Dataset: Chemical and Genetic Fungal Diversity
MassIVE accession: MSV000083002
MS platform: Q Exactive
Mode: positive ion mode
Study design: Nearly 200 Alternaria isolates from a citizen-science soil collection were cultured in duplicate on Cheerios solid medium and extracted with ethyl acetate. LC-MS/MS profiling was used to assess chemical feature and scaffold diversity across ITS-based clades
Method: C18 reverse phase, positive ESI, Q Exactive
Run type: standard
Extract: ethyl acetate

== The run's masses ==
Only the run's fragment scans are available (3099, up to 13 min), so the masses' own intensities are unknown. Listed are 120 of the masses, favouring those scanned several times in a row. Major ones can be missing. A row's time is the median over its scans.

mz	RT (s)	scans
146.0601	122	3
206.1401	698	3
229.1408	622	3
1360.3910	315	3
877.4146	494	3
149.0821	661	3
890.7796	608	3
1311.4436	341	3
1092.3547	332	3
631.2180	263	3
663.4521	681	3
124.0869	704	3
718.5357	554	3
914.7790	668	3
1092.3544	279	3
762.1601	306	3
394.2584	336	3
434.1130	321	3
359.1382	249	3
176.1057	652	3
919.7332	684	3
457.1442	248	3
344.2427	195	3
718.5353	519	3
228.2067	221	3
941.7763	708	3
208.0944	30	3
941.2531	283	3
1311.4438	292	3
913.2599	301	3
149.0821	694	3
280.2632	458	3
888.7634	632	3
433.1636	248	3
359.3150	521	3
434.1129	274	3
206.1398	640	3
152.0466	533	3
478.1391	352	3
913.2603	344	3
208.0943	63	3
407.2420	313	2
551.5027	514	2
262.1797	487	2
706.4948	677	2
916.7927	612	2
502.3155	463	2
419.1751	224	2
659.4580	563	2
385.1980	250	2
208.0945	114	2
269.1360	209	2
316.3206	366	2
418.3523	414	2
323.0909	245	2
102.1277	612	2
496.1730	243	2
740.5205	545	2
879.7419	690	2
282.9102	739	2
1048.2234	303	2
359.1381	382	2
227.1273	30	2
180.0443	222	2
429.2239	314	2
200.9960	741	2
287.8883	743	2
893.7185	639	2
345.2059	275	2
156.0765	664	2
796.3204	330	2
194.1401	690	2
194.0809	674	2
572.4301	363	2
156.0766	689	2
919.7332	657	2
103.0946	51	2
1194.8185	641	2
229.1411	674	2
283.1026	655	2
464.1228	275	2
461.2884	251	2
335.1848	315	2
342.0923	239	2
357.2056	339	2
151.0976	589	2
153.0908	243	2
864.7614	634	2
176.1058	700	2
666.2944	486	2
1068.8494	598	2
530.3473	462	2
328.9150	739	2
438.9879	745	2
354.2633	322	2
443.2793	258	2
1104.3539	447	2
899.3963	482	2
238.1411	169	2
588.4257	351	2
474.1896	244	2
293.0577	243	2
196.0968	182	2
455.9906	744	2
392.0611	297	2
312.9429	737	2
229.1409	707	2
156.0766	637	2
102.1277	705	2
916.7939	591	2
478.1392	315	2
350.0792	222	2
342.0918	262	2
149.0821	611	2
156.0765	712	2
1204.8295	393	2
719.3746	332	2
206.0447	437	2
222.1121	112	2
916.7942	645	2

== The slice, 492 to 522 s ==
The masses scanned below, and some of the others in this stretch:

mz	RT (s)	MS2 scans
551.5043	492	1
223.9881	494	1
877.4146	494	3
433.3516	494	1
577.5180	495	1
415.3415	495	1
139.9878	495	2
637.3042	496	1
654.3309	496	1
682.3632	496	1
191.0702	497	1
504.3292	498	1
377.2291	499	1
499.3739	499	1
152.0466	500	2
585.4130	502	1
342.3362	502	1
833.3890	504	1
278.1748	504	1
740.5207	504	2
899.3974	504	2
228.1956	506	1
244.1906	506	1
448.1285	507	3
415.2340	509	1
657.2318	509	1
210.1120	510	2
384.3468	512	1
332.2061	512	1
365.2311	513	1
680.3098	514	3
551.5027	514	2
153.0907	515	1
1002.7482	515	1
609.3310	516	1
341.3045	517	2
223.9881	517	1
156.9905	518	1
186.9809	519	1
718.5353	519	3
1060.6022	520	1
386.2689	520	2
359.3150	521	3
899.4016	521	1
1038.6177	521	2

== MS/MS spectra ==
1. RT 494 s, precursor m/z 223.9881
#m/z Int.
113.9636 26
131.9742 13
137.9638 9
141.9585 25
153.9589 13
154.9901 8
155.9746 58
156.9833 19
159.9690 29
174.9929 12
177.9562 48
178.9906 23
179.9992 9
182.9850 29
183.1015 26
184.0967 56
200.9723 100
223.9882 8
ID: Likely inorganic or metal-containing ion. A better scan would help confirm this. Confidence 0.78.

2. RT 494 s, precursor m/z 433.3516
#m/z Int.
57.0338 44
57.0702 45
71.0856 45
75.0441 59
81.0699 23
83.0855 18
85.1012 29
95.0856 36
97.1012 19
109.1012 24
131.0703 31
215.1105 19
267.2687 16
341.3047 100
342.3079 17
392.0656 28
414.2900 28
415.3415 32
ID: [M+H]+ of C24H48O6; a weak lead is 3-(2,3-Dihydroxypropoxy)-2-hydroxypropyl stearate, CCCCCCCCCCCCCCCCCC(=O)OCC(O)COCC(O)CO or something close to it. Confidence 0.57. Class: Glycerolipids.
Peak formulas, by exact mass:
- m/z 57.0338 C3H5O+
- m/z 57.0702 C4H9+
- m/z 71.0856 C5H11+
- m/z 75.0441 C3H7O2+
- m/z 81.0699 C6H9+
- m/z 83.0855 C6H11+
- m/z 85.1012 C6H13+
- m/z 95.0856 C7H11+
- m/z 97.1012 C7H13+
- m/z 109.1012 C8H13+
- m/z 131.0703 C6H11O3+
- m/z 267.2687 C18H35O+
- m/z 341.3047 C21H41O3+ (C3H8O3 lost)
- m/z 415.3415 C24H47O5+ (H2O lost)

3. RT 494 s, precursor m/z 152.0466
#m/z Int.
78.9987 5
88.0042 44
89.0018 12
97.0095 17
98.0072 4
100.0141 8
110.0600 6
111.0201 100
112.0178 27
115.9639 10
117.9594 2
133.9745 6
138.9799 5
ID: Best ion formula, uncertain: C6H11KNO+. Another ion of the same compound would help confirm this. Confidence 0.65.
Peak formulas, by exact mass:
- m/z 111.0201 C4H8KO+ (C2H3N lost)

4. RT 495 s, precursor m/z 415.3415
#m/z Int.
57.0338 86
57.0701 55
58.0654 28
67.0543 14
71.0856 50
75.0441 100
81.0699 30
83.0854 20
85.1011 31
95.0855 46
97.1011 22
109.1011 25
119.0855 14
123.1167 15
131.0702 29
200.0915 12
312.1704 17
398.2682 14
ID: Comes out with scan 2, and the two masses fit one molecule, C24H48O6, as [M+H]+ there and [M+H-H2O]+ here. The ion is then C24H47O5+.
Peak formulas, by exact mass:
- m/z 57.0338 C3H5O+
- m/z 57.0701 C4H9+
- m/z 67.0543 C5H7+
- m/z 71.0856 C5H11+
- m/z 75.0441 C3H7O2+
- m/z 81.0699 C6H9+
- m/z 83.0854 C6H11+
- m/z 85.1011 C6H13+
- m/z 95.0855 C7H11+
- m/z 97.1011 C7H13+
- m/z 109.1011 C8H13+
- m/z 119.0855 C9H11+
- m/z 123.1167 C9H15+
- m/z 131.0702 C6H11O3+
Structure candidates for C24H48O6 [M+H-H2O]+, most likely first:
- 3-(2,3-Dihydroxypropoxy)-2-hydroxypropyl stearate, CCCCCCCCCCCCCCCCCC(=O)OCC(O)COCC(O)CO (11%)
- [2-(2,3-dihydroxypropoxy)-3-hydroxypropyl] octadecanoate, CCCCCCCCCCCCCCCCCC(=O)OCC(CO)OCC(O)CO (3%)
- other (86%)

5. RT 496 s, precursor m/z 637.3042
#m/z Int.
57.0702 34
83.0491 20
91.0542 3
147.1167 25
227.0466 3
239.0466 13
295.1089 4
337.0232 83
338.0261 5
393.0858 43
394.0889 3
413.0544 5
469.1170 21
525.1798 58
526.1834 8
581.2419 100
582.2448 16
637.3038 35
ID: [M+H]+ of C33H50O8P2; best candidate, uncertain: CC(C)(C)c1ccc(OP2(=O)OCC3(CO2)COP(=O)(Oc2ccc(C(C)(C)C)cc2C(C)(C)C)OC3)c(C(C)(C)C)c1. Confidence 0.64. Class: Organic phosphoric acids and derivatives.
Peak formulas, by exact mass:
- m/z 57.0702 C4H9+
- m/z 83.0491 C5H7O+
- m/z 147.1167 C11H15+
- m/z 239.0466 C11H12O4P+
- m/z 337.0232 C11H15O8P2+
- m/z 393.0858 C15H23O8P2+
- m/z 413.0544 C17H19O8P2+
- m/z 469.1170 C21H27O8P2+
- m/z 525.1798 C25H35O8P2+
- m/z 581.2419 C29H43O8P2+ (C4H8 lost)
- m/z 637.3038 C33H51O8P2+ (precursor)
Structure candidates for C33H50O8P2 [M+H]+, most likely first:
- CC(C)(C)c1ccc(OP2(=O)OCC3(CO2)COP(=O)(Oc2ccc(C(C)(C)C)cc2C(C)(C)C)OC3)c(C(C)(C)C)c1 (64%)
- other (36%)

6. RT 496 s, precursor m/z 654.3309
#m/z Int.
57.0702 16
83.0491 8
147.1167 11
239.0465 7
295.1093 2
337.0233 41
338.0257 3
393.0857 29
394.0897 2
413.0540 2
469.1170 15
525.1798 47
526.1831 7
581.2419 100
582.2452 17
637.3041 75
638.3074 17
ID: Elutes with scan 5, and the two masses fit one molecule, C33H50O8P2, as [M+H]+ there and [M+NH4]+ here. [M+NH4]+ of C33H50O8P2; best candidate, uncertain: CC(C)(C)c1ccc(OP2(=O)OCC3(CO2)COP(=O)(Oc2ccc(C(C)(C)C)cc2C(C)(C)C)OC3)c(C(C)(C)C)c1. Confidence 0.65. Class: Organic phosphoric acids and derivatives.
Peak formulas, by exact mass:
- m/z 57.0702 C4H9+
- m/z 83.0491 C5H7O+
- m/z 147.1167 C11H15+
- m/z 239.0465 C11H12O4P+
- m/z 337.0233 C11H15O8P2+
- m/z 393.0857 C15H23O8P2+
- m/z 469.1170 C21H27O8P2+
- m/z 525.1798 C25H35O8P2+
- m/z 581.2419 C29H43O8P2+ (C4H11N lost)
- m/z 637.3041 C33H51O8P2+ (NH3 lost)
Structure candidates for C33H50O8P2 [M+NH4]+, most likely first:
- CC(C)(C)c1ccc(OP2(=O)OCC3(CO2)COP(=O)(Oc2ccc(C(C)(C)C)cc2C(C)(C)C)OC3)c(C(C)(C)C)c1 (65%)
- other (35%)

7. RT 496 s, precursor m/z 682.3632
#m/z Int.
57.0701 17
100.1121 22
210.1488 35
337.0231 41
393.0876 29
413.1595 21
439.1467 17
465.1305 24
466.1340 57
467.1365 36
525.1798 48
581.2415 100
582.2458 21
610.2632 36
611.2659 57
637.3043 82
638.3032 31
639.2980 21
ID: Losses from the precursor: C2H7N to 637.3043. By mass alone: 100.1121 C6H14N+, 57.0701 C4H9+.

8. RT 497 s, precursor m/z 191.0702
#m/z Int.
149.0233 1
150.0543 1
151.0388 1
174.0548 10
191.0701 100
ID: Likely calcium adduct ion: CaC5H15N2O3+. A better scan would help confirm this. Confidence 0.73.

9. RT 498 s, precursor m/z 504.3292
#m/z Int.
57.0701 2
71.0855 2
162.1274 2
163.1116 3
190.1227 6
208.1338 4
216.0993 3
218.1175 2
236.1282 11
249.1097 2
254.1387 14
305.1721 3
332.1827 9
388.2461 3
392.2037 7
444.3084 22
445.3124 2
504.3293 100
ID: Best ion formula, uncertain: C27H47NNaO6+. Confidence 0.61.
Peak formulas, by exact mass:
- m/z 57.0701 C4H9+
- m/z 71.0855 C5H11+
- m/z 162.1274 C11H16N+
- m/z 163.1116 C11H15O+
- m/z 190.1227 C12H16NO+
- m/z 208.1338 C12H18NO2+
- m/z 216.0993 C11H15NNaO2+
- m/z 218.1175 C13H16NO2+
- m/z 236.1282 C13H18NO3+
- m/z 249.1097 C12H18NaO4+
- m/z 254.1387 C13H20NO4+
- m/z 305.1721 C16H26NaO4+
- m/z 332.1827 C17H27NNaO4+
- m/z 388.2461 C21H35NNaO4+
- m/z 392.2037 C19H31NNaO6+
- m/z 444.3084 C25H43NNaO4+ (C2H4O2 lost)
- m/z 504.3293 C27H47NNaO6+ (precursor)

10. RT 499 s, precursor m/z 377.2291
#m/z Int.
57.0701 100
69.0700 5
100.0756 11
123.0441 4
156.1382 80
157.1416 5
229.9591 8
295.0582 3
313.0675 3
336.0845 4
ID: Best ion formula, uncertain: C20H34NaO5+. Another ion of the same compound would help confirm this. Confidence 0.66.
Peak formulas, by exact mass:
- m/z 57.0701 C4H9+
- m/z 69.0700 C5H9+

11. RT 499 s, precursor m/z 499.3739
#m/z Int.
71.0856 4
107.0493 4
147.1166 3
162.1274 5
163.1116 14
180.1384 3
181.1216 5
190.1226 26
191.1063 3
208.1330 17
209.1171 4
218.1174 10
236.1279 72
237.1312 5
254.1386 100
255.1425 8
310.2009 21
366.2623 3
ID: Best ion formula, uncertain: C27H51N2O6+. Confidence 0.61.
Peak formulas, by exact mass:
- m/z 162.1274 C11H16N+
- m/z 163.1116 C11H15O+
- m/z 181.1216 C11H17O2+
- m/z 190.1226 C12H16NO+
- m/z 208.1330 C12H18NO2+
- m/z 209.1171 C12H17O3+
- m/z 218.1174 C13H16NO2+
- m/z 236.1279 C13H18NO3+
- m/z 254.1386 C13H20NO4+
- m/z 310.2009 C17H28NO4+

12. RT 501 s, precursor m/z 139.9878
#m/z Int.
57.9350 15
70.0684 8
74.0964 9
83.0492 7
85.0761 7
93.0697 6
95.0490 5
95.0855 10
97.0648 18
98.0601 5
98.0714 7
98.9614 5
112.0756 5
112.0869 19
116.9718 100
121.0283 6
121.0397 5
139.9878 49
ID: No confident match or formula.

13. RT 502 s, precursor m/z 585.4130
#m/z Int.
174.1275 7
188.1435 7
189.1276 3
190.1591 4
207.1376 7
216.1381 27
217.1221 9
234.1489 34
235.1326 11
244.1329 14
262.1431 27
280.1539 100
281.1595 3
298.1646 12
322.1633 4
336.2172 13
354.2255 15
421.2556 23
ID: Ion formula C36H57O6+; adduct and structure open. A better scan would help confirm this. Some main peaks are unassigned, so the spectrum may be mixed.

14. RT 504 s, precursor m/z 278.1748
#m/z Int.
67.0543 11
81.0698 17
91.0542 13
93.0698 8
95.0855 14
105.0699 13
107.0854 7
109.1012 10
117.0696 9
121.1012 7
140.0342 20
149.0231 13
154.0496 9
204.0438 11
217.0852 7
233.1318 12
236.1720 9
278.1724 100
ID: By mass alone: 154.0496 C7H8NO3+, 140.0342 C6H6NO3+, 121.1012 C9H13+, 117.0696 C9H9+, 109.1012 C8H13+, 107.0854 C8H11+, 105.0699 C8H9+, 95.0855 C7H11+, 93.0698 C7H9+, 91.0542 C7H7+, 81.0698 C6H9+, 67.0543 C5H7+. Tentative formulas, best first: C16H24NO3+ 0.39.

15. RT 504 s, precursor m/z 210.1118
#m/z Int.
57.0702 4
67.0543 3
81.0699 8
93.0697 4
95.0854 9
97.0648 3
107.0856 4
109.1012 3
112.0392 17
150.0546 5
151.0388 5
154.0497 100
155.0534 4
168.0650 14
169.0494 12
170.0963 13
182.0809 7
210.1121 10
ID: Ion C11H16NO3+, likely [M+H]+ of C11H15NO3; structure open. Confidence 0.83.
Peak formulas, by exact mass:
- m/z 81.0699 C6H9+
- m/z 93.0697 C7H9+
- m/z 95.0854 C7H11+
- m/z 107.0856 C8H11+
- m/z 112.0392 C5H6NO2+ (C6H10O lost)
- m/z 150.0546 C8H8NO2+ (C3H8O lost)
- m/z 151.0388 C8H7O3+ (C3H9N lost)
- m/z 154.0497 C7H8NO3+ (C4H8 lost)
- m/z 168.0650 C8H10NO3+ (C3H6 lost)
- m/z 182.0809 C9H12NO3+ (C2H4 lost)
- m/z 210.1121 C11H16NO3+ (precursor)

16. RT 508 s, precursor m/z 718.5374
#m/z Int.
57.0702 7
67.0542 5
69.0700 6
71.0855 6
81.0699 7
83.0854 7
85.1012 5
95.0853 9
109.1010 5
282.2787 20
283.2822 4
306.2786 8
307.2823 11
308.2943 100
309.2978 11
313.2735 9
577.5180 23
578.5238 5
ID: Ion C39H77NO8P+, likely [M+H]+ of C39H76NO8P; structure open. Confidence 0.85.
Peak formulas, by exact mass:
- m/z 57.0702 C4H9+
- m/z 67.0542 C5H7+
- m/z 69.0700 C5H9+
- m/z 71.0855 C5H11+
- m/z 81.0699 C6H9+
- m/z 83.0854 C6H11+
- m/z 85.1012 C6H13+
- m/z 95.0853 C7H11+
- m/z 109.1010 C8H13+
- m/z 282.2787 C18H36NO+
- m/z 306.2786 C20H36NO+
- m/z 308.2943 C20H38NO+
- m/z 313.2735 C19H37O3+
- m/z 577.5180 C37H69O4+

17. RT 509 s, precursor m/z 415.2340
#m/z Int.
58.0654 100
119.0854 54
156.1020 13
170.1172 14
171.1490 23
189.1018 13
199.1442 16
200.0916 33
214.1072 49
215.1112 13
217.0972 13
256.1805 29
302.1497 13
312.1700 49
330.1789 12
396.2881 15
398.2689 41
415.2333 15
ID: Likely Tentoxin, CC(C)CC1NC(=O)C(C)N(C)C(=O)CNC(=O)C(=Cc2ccccc2)N(C)C1=O or a close isomer (C22H30N4O4, [M+H]+). Confidence 0.90. Class: Carboxylic acids and derivatives.
Peak formulas, by exact mass:
- m/z 58.0654 C3H8N+
- m/z 119.0854 C9H11+
- m/z 156.1020 C8H14NO2+
- m/z 170.1172 C9H16NO2+
- m/z 171.1490 C9H19N2O+
- m/z 189.1018 C11H13N2O+
- m/z 199.1442 C10H19N2O2+
- m/z 200.0916 C9H14NO4+
- m/z 214.1072 C10H16NO4+
- m/z 217.0972 C12H13N2O2+
- m/z 256.1805 C16H22N3+
- m/z 302.1497 C16H20N3O3+
- m/z 312.1700 C18H22N3O2+
- m/z 415.2333 C22H31N4O4+ (precursor)
Structure candidates for C22H30N4O4 [M+H]+, most likely first:
- Tentoxin, CC(C)CC1NC(=O)C(C)N(C)C(=O)CNC(=O)C(=Cc2ccccc2)N(C)C1=O (50%)
- CC(C)CC1NC(=O)C(=Cc2ccccc2)N(C)C(=O)CNC(=O)C(C)N(C)C1=O (4%)
- CC(C)CC1NC(=O)CNC(=O)C(=Cc2ccccc2)N(C)C(=O)C(C)N(C)C1=O (3%)
- other (43%)

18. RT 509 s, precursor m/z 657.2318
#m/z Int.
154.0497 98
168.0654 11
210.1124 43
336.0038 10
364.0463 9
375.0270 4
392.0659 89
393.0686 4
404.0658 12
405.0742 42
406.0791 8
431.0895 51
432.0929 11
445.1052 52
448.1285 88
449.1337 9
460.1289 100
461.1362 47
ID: By mass alone: 168.0654 C8H10NO3+, 154.0497 C7H8NO3+.

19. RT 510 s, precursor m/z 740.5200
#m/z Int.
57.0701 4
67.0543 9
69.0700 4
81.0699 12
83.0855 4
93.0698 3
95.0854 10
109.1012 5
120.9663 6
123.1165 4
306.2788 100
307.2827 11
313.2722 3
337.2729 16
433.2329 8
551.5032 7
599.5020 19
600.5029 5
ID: Likely the lipid PE 34:1 (C39H76NO8P, [M+Na]+). Another ion of the same compound would help confirm this. Confidence 0.72.
Peak formulas, by exact mass:
- m/z 67.0543 C5H7+
- m/z 69.0700 C5H9+
- m/z 81.0699 C6H9+
- m/z 95.0854 C7H11+
- m/z 109.1012 C8H13+
- m/z 306.2788 C20H36NO+
- m/z 337.2729 C21H37O3+
- m/z 433.2329 C19H39NaO7P+
- m/z 551.5032 C35H67O4+
- m/z 599.5020 C37H68NaO4+

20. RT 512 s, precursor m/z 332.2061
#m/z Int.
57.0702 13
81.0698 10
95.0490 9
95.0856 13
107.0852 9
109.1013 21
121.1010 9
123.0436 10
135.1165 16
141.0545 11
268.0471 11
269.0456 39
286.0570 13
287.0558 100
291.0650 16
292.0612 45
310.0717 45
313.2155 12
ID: Best ion formula, uncertain: C16H30NO6+. This spectrum alone may not be enough to confirm it. Some main peaks are unassigned, so the spectrum may be mixed.

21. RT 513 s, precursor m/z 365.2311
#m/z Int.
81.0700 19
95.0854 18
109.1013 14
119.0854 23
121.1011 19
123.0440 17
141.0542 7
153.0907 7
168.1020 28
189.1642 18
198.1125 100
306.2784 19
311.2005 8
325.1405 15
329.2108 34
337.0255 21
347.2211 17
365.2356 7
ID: Ion C21H33O5+, likely [M+H]+ of C21H32O5; structure open.

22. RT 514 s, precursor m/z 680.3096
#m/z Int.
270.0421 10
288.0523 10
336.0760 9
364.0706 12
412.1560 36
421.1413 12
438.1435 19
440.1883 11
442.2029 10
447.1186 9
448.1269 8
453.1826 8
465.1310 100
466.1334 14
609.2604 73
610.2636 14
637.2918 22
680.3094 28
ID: Tentative formulas, best first: C34H50NO11S+ 0.27.

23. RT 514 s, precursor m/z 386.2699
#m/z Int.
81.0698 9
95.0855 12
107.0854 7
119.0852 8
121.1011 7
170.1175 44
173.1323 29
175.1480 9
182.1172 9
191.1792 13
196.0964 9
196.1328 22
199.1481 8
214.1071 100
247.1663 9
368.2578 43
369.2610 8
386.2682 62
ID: Ion C24H36NO3+, likely [M+H]+ of C24H35NO3; structure open. Confidence 0.91.
Peak formulas, by exact mass:
- m/z 81.0698 C6H9+
- m/z 95.0855 C7H11+
- m/z 107.0854 C8H11+
- m/z 119.0852 C9H11+
- m/z 121.1011 C9H13+
- m/z 170.1175 C9H16NO2+
- m/z 173.1323 C13H17+
- m/z 175.1480 C13H19+
- m/z 182.1172 C10H16NO2+
- m/z 191.1792 C14H23+
- m/z 196.0964 C10H14NO3+
- m/z 196.1328 C11H18NO2+
- m/z 199.1481 C15H19+
- m/z 368.2578 C24H34NO2+ (H2O lost)
- m/z 386.2682 C24H36NO3+ (precursor)

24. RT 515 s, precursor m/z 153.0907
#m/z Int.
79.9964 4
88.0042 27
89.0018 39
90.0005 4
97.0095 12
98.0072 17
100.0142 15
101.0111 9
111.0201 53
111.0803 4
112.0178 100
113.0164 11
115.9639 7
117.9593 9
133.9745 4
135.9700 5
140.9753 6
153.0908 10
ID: Ion formula C9H13O2+; adduct and structure open. A better scan would help confirm this. Some main peaks are unassigned, so the spectrum may be mixed.

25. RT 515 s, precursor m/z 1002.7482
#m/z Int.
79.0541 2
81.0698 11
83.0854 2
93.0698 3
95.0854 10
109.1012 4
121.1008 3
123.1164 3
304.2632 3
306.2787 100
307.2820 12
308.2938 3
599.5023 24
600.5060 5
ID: By mass alone: 95.0854 C7H11+, 81.0698 C6H9+.

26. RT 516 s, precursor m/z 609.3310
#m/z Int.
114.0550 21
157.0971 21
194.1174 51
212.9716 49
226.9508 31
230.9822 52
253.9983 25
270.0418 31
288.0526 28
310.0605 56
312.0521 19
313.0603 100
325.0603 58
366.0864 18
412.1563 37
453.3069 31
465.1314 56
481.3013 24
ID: By mass alone: 157.0971 C7H13N2O2+, 114.0550 C5H8NO2+.

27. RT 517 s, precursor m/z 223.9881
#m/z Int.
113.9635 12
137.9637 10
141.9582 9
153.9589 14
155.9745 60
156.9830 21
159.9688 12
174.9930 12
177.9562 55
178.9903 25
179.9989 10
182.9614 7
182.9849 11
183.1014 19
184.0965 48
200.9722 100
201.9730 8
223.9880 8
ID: Likely inorganic or metal-containing ion. A better scan would help confirm this. Confidence 0.78.

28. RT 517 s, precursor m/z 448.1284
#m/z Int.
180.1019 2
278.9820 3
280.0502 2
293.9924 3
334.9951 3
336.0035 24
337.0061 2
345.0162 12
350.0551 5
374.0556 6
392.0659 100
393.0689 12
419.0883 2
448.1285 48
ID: Likely metal adduct ion. Confidence 0.50.

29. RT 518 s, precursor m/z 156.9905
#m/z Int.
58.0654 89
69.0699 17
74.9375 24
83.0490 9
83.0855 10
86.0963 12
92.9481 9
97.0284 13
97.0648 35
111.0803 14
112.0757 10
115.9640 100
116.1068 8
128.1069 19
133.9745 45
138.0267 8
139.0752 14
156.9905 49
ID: No confident match or formula.

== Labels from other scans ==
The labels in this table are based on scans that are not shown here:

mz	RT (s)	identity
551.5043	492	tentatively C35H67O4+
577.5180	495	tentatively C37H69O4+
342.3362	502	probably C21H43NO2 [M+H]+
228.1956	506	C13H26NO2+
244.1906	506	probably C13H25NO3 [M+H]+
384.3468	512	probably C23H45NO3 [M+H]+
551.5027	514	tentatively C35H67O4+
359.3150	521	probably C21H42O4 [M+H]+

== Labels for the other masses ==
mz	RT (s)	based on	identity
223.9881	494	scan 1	probably an inorganic or metal-containing ion
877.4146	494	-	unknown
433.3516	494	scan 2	tentatively 3-(2,3-Dihydroxypropoxy)-2-hydroxypropyl stearate or an isomer, C24H48O6 [M+H]+, usually a lab contaminant
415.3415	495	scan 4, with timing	probably [M+H-H2O]+ of the molecule that gives 433.3516 (C24H48O6), usually a lab contaminant
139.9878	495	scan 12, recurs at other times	unknown (perhaps background, or a peak's tail)
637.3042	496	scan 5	tentatively CC(C)(C)c1ccc(OP2(=O)OCC3(CO2)COP(=O)(Oc2ccc(C(C)(C)C)cc2C(C)(C)C)OC3)c(C(C)(C)C)c1, C33H50O8P2 [M+H]+, usually a lab contaminant
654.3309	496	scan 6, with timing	probably [M+NH4]+ of the molecule that gives 637.3042 (C33H50O8P2), usually a lab contaminant
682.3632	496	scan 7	unknown
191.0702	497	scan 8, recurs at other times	probably a calcium adduct ion (perhaps background, or a peak's tail)
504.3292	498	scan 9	tentatively C27H47NNaO6+
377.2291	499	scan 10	tentatively C20H34NaO5+
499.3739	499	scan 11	tentatively C27H51N2O6+
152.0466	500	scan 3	tentatively C6H11KNO+
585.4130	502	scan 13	probably C36H57O6+ (the spectrum may be mixed)
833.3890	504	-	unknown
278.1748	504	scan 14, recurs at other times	unknown (perhaps background, or a peak's tail)
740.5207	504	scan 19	likely PE 34:1, C39H76NO8P [M+Na]+
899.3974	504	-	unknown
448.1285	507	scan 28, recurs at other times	probably a metal adduct ion (perhaps background, or a peak's tail)
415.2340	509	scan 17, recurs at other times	likely Tentoxin or an isomer, C22H30N4O4 [M+H]+ (perhaps background, or a peak's tail)
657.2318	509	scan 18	unknown
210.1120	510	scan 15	probably C11H15NO3 [M+H]+
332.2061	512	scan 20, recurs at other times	tentatively C16H30NO6+ (the spectrum may be mixed) (perhaps background, or a peak's tail)
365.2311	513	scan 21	probably C21H32O5 [M+H]+
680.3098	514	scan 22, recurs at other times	unknown (perhaps background, or a peak's tail)
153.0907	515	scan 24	probably C9H13O2+ (the spectrum may be mixed)
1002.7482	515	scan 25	unknown
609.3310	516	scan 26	unknown
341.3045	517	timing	probably [M+H-H2O]+ of the molecule that gives 359.3150 (C21H42O4)
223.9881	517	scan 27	probably an inorganic or metal-containing ion
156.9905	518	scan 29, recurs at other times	unknown (perhaps background, or a peak's tail)
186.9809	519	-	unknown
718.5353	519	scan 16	probably C39H76NO8P [M+H]+
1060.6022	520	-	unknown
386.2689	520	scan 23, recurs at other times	probably C24H35NO3 [M+H]+ (perhaps background, or a peak's tail)
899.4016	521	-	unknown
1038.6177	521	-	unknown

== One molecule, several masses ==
- At 494 s, 2 masses probably come from one molecule, tentatively 3-(2,3-Dihydroxypropoxy)-2-hydroxypropyl stearate or an isomer (C24H48O6), usually a lab contaminant: 433.3516 [M+H]+ and 415.3415 [M+H-H2O]+.
- At 496 s, 2 masses probably come from one molecule, tentatively CC(C)(C)c1ccc(OP2(=O)OCC3(CO2)COP(=O)(Oc2ccc(C(C)(C)C)cc2C(C)(C)C)OC3)c(C(C)(C)C)c1 (C33H50O8P2), usually a lab contaminant: 637.3042 [M+H]+ and 654.3309 [M+NH4]+.
- At 521 s, 2 masses probably come from one molecule, C21H42O4: 359.3150 [M+H]+ and 341.3045 [M+H-H2O]+.